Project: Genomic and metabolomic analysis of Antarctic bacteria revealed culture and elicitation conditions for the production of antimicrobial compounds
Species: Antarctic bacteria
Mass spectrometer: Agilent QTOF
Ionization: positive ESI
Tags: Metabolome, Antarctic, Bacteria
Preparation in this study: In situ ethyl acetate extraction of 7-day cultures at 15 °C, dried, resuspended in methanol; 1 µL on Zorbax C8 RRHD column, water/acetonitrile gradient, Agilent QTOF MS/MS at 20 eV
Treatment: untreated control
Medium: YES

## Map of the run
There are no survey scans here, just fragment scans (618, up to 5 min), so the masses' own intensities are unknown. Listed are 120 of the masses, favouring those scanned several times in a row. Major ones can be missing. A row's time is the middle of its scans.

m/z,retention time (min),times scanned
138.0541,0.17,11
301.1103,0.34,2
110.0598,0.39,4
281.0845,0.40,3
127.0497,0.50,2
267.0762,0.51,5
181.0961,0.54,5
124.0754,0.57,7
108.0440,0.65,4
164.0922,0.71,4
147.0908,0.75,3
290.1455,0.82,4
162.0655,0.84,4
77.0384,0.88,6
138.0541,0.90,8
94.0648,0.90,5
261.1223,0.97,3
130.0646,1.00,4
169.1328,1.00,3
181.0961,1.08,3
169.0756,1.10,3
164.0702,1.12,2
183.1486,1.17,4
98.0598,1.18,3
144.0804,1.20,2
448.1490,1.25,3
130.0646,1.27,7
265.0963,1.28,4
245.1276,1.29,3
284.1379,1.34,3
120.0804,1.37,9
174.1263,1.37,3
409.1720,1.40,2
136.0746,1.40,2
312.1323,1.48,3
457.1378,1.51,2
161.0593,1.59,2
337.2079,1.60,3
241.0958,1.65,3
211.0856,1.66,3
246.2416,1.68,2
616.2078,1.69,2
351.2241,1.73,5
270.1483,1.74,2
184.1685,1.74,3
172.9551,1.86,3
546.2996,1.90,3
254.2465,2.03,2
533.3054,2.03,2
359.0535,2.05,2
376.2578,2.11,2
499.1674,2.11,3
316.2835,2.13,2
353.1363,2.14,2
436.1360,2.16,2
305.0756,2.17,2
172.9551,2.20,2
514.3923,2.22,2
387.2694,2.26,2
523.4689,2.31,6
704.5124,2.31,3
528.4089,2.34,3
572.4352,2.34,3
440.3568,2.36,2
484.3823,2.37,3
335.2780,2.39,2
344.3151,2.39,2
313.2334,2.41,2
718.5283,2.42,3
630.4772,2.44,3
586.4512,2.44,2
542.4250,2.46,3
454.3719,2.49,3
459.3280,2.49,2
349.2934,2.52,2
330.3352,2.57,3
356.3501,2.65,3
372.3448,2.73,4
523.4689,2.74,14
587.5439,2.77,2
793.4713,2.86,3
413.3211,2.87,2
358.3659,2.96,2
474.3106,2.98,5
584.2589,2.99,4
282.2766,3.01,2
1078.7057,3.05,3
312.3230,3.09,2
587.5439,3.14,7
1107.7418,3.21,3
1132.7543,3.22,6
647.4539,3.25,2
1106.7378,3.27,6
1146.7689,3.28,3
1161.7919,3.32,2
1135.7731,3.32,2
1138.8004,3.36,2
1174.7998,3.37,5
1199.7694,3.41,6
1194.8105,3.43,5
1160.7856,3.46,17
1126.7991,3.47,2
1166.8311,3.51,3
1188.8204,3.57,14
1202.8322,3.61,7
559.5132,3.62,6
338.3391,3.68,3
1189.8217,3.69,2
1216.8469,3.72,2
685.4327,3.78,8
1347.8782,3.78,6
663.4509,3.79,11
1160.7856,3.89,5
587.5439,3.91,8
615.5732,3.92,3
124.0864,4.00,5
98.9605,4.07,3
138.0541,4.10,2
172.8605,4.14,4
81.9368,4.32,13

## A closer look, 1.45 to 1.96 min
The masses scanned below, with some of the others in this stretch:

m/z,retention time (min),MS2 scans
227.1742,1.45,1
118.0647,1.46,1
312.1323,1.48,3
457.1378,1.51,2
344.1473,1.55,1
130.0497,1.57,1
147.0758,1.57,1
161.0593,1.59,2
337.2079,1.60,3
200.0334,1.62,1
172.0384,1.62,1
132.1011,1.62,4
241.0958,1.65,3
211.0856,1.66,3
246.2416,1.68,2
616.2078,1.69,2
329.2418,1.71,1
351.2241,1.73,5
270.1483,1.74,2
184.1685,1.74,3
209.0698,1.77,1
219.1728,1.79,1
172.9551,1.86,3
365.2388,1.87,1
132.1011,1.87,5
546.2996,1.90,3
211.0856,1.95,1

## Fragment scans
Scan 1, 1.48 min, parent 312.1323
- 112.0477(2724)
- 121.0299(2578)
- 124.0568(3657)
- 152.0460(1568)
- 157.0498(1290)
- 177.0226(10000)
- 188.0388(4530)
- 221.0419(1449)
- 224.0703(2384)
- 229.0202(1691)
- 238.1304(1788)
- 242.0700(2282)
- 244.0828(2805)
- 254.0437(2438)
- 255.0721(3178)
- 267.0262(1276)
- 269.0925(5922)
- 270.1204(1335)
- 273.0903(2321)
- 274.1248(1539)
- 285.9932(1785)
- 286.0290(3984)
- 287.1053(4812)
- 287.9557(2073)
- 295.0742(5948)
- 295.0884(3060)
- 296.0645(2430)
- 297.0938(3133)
Neutral losses: C2H2O to 270.1204, C2H2O3 to 238.1304. No formula scored well. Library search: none.

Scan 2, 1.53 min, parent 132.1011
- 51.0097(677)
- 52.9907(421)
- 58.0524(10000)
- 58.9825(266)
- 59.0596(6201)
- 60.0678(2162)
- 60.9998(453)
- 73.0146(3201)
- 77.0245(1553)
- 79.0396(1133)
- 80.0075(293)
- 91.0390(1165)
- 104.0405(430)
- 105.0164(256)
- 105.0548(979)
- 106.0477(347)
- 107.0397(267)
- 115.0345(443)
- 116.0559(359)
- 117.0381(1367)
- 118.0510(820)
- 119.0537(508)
Tentative composition C6H14NO2+. Some main peaks are unassigned, so the spectrum may be mixed.

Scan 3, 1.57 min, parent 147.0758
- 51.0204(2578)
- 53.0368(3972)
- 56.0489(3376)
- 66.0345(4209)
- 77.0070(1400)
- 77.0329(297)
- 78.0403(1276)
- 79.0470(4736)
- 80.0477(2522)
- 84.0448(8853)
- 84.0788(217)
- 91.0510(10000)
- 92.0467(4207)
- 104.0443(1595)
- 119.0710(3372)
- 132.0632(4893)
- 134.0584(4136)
Likely formula C5H10N2O3 ([M+H]+, ion C5H11N2O3+).
Chance of each structure for C5H10N2O3 [M+H]+: 22% Glutamine, NC(=O)CCC(N)C(=O)O; 78% other
Fragment ions: 91.0510 C2H7N2O2+; 84.0448 C4H6NO+; 66.0345 C4H4N+; 56.0489 C3H6N+; 53.0368 C4H5+

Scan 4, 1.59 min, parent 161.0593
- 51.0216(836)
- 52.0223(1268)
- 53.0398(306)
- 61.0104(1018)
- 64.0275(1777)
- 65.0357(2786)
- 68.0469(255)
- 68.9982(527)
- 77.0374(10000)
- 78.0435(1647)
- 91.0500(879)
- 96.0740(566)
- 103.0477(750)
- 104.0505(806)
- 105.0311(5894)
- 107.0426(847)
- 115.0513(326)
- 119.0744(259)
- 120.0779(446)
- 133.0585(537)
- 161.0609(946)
Likely formula C10H8O2 ([M+H]+, ion C10H9O2+). Some main peaks are unassigned, so the spectrum may be mixed.

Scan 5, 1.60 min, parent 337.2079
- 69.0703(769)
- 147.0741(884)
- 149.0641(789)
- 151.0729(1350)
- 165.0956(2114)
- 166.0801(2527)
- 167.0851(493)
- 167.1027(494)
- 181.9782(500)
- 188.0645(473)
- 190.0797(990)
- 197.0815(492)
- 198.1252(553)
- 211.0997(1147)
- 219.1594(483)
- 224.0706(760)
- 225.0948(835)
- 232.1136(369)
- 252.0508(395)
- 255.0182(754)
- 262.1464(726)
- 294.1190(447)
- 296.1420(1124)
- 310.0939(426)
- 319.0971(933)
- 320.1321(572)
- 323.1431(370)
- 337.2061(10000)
Low-mass fragments fit 69.0703 C5H9+. No formula scored well. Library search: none.

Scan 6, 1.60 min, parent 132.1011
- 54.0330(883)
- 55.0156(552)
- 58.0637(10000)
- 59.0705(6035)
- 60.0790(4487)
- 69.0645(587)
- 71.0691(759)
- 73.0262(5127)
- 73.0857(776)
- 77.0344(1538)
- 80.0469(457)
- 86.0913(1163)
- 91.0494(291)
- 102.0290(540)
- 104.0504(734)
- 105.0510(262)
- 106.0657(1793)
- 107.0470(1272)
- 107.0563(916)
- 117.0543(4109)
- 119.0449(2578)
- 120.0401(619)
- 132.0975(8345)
Low-mass fragments fit 60.0790 C3H10N+, 58.0637 C3H8N+. No formula scored well. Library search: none.

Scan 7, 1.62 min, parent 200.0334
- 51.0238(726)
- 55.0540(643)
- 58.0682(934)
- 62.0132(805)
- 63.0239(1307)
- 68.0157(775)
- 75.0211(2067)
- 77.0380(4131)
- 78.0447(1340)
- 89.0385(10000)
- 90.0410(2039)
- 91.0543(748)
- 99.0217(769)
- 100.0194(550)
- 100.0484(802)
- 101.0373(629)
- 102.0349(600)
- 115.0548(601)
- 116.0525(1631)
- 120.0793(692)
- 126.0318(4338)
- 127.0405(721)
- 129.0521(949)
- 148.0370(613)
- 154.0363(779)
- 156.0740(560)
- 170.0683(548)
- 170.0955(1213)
Tentative composition C11H6NO3+. This scan alone may not settle the call.

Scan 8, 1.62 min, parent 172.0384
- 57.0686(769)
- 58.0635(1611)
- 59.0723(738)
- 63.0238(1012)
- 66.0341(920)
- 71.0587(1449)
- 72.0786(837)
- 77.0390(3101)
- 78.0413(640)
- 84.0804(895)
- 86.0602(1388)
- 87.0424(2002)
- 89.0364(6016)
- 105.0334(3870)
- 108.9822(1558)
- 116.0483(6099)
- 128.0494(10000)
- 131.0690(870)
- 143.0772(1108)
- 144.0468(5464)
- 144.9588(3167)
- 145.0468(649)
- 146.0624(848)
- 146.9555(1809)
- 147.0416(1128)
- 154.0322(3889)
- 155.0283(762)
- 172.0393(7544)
Likely formula C10H5NO2 ([M+H]+, ion C10H6NO2+).

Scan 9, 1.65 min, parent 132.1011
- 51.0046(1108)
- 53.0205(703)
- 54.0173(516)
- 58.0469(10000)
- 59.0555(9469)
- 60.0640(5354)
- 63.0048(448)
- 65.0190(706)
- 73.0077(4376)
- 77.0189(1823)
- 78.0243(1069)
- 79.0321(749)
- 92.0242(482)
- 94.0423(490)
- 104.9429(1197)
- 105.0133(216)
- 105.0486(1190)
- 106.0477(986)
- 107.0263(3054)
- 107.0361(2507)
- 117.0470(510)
The ion is C6H14NO2+. This scan alone may not settle the call. Some main peaks are unassigned, so the spectrum may be mixed.

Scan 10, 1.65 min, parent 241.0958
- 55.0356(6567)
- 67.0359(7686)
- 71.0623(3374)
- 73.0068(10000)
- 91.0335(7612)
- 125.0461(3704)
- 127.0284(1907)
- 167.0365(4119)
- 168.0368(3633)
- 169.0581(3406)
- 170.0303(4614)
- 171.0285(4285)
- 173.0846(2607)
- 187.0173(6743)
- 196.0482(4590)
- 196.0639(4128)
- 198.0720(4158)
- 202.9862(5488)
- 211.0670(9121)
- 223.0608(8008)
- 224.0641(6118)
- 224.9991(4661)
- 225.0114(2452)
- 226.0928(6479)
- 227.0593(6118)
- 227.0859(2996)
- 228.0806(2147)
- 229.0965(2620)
Tentative composition C14H13N2O2+. This scan alone may not settle the call. Some main peaks are unassigned, so the spectrum may be mixed.

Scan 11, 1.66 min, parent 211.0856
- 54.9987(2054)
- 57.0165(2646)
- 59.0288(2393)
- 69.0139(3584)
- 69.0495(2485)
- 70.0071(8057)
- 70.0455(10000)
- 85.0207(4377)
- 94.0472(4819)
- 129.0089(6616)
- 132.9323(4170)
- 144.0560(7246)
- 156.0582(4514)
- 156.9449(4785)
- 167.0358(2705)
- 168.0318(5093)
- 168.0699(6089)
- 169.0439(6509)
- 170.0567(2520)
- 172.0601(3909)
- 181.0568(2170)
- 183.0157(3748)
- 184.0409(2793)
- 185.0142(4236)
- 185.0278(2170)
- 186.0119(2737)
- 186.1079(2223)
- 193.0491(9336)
Tentative composition C13H11N2O+. This scan alone may not settle the call. Some main peaks are unassigned, so the spectrum may be mixed.

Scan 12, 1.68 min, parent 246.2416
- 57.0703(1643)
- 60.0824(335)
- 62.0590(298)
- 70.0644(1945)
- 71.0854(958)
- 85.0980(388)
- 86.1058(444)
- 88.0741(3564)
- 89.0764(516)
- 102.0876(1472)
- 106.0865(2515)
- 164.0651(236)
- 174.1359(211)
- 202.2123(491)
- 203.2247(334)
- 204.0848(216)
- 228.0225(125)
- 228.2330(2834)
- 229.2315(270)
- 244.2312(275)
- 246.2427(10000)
The ion is C14H32NO2+.
Fragment ions: 246.2427 C14H32NO2+ (precursor); 228.2330 C14H30NO+; 71.0854 C5H11+; 57.0703 C4H9+

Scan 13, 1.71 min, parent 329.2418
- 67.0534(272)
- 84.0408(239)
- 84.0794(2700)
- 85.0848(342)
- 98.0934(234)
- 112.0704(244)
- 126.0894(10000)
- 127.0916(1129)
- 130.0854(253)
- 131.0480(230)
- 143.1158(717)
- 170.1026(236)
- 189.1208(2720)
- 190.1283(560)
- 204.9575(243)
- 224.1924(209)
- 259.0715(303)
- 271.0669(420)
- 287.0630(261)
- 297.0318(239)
Likely formula C17H32N2O4 ([M+H]+, ion C17H33N2O4+).
Fragment ions: 189.1208 C8H17N2O3+; 143.1158 C7H15N2O+; 126.0894 C7H12NO+; 84.0794 C5H10N+

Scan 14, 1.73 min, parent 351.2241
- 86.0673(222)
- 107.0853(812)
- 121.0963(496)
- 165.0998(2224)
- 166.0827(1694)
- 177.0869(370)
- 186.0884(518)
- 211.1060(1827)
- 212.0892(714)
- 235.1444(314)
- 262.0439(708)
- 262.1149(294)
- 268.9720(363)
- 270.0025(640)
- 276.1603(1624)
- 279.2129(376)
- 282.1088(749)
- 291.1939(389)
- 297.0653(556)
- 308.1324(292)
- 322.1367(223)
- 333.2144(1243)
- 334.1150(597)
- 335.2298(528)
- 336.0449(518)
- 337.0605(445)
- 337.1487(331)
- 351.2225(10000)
Comes out with scan 13, and together they fit one molecule, C17H32N2O4, as [M+H]+ there and [M+Na]+ here. That would make the ion C17H32N2NaO4+.
Fragment ions: 351.2225 C17H32N2NaO4+ (precursor); 333.2144 C17H30N2NaO3+; 291.1939 C16H28NaO3+; 166.0827 C7H13NNaO2+; 165.0998 C7H14N2NaO+; 121.0963 C4H13N2O2+; 107.0853 C8H11+

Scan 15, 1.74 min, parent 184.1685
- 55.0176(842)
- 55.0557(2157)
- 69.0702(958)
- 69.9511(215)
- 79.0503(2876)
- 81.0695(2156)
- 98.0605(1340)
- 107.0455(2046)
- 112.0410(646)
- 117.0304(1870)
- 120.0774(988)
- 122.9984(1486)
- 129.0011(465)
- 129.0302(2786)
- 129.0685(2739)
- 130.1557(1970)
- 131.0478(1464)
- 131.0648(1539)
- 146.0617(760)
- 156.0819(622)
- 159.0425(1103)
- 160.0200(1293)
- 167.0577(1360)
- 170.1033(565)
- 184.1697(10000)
Tentative composition C11H22NO+. Some main peaks are unassigned, so the spectrum may be mixed.

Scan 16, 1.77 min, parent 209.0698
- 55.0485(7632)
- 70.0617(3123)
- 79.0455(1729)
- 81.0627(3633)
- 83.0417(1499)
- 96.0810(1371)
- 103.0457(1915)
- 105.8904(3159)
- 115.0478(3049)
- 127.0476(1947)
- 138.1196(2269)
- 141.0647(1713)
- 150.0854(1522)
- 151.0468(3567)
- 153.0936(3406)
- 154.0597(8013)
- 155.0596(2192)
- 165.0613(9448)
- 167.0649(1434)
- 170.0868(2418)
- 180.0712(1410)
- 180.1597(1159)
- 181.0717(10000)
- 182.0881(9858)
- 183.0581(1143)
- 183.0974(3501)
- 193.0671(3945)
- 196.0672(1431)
Tentative composition C13H9N2O+. This scan alone may not settle the call. Some main peaks are unassigned, so the spectrum may be mixed.

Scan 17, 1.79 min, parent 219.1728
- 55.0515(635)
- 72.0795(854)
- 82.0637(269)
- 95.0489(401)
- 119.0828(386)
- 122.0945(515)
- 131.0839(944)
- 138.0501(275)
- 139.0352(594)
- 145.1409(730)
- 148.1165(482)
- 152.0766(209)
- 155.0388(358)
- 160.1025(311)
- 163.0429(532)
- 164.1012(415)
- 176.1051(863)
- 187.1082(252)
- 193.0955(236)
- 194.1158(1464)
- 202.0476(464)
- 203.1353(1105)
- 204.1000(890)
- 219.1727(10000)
The ion is C15H23O+. This scan alone may not settle the call.

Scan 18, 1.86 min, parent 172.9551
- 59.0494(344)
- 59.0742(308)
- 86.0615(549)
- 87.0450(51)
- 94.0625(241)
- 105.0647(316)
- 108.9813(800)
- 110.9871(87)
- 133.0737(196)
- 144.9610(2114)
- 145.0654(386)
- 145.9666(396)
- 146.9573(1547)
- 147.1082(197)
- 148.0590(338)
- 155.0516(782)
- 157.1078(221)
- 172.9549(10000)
Tentative composition C7H3Cl2O+. This scan alone may not settle the call.

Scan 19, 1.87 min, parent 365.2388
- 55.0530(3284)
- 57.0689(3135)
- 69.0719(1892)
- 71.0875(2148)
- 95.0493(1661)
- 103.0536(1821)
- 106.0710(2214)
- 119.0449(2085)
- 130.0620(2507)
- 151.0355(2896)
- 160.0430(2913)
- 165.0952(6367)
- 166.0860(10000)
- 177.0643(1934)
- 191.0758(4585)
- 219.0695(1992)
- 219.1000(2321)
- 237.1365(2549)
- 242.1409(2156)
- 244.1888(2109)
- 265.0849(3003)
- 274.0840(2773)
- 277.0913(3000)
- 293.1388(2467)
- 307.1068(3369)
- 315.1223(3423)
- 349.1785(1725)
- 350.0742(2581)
Low-mass fragments fit 57.0689 C4H9+, 55.0530 C4H7+. No formula scored well. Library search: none.

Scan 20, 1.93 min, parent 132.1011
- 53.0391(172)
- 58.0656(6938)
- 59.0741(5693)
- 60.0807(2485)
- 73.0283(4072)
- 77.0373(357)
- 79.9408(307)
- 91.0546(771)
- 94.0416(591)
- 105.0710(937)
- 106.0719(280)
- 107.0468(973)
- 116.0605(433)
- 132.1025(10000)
Likely formula C6H13NO2 ([M+H]+, ion C6H14NO2+).
Chance of each structure for C6H13NO2 [M+H]+: 55% Beta-alanine betaine, C[N+](C)(C)CCC(=O)[O-]; 45% other
Fragment ions: 132.1025 C6H14NO2+ (precursor); 73.0283 C3H5O2+; 60.0807 C3H10N+; 58.0656 C3H8N+

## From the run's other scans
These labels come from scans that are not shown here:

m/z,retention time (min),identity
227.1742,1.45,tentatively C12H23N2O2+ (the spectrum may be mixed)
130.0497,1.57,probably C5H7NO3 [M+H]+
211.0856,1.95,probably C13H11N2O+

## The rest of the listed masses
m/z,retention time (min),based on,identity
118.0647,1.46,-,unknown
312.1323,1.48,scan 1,unknown
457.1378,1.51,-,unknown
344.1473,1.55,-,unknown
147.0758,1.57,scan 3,probably C5H10N2O3 [M+H]+
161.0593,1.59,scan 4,probably C10H8O2 [M+H]+ (the spectrum may be mixed)
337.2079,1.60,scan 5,unknown
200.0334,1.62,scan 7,tentatively C11H6NO3+
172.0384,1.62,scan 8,probably C10H5NO2 [M+H]+
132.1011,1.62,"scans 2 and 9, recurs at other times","tentatively C6H14NO2+ (the spectrum may be mixed) (perhaps background, or a peak's tail)"
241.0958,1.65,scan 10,tentatively C14H13N2O2+ (the spectrum may be mixed)
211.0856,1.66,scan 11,tentatively C13H11N2O+ (the spectrum may be mixed)
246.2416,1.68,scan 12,C14H32NO2+
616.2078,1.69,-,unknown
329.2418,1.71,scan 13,probably C17H32N2O4 [M+H]+
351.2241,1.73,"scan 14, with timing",probably [M+Na]+ of the molecule that gives 329.2418 (C17H32N2O4)
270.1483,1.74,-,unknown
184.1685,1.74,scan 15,tentatively C11H22NO+ (the spectrum may be mixed)
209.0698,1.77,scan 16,tentatively C13H9N2O+ (the spectrum may be mixed)
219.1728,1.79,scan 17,probably C15H23O+
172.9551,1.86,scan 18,tentatively C7H3Cl2O+
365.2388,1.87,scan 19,unknown
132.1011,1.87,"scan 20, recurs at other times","probably C6H13NO2 [M+H]+ (perhaps background, or a peak's tail)"
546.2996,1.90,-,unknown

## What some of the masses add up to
- At 1.71 min, 2 masses probably come from one molecule, C17H32N2O4: 329.2418 [M+H]+ and 351.2241 [M+Na]+.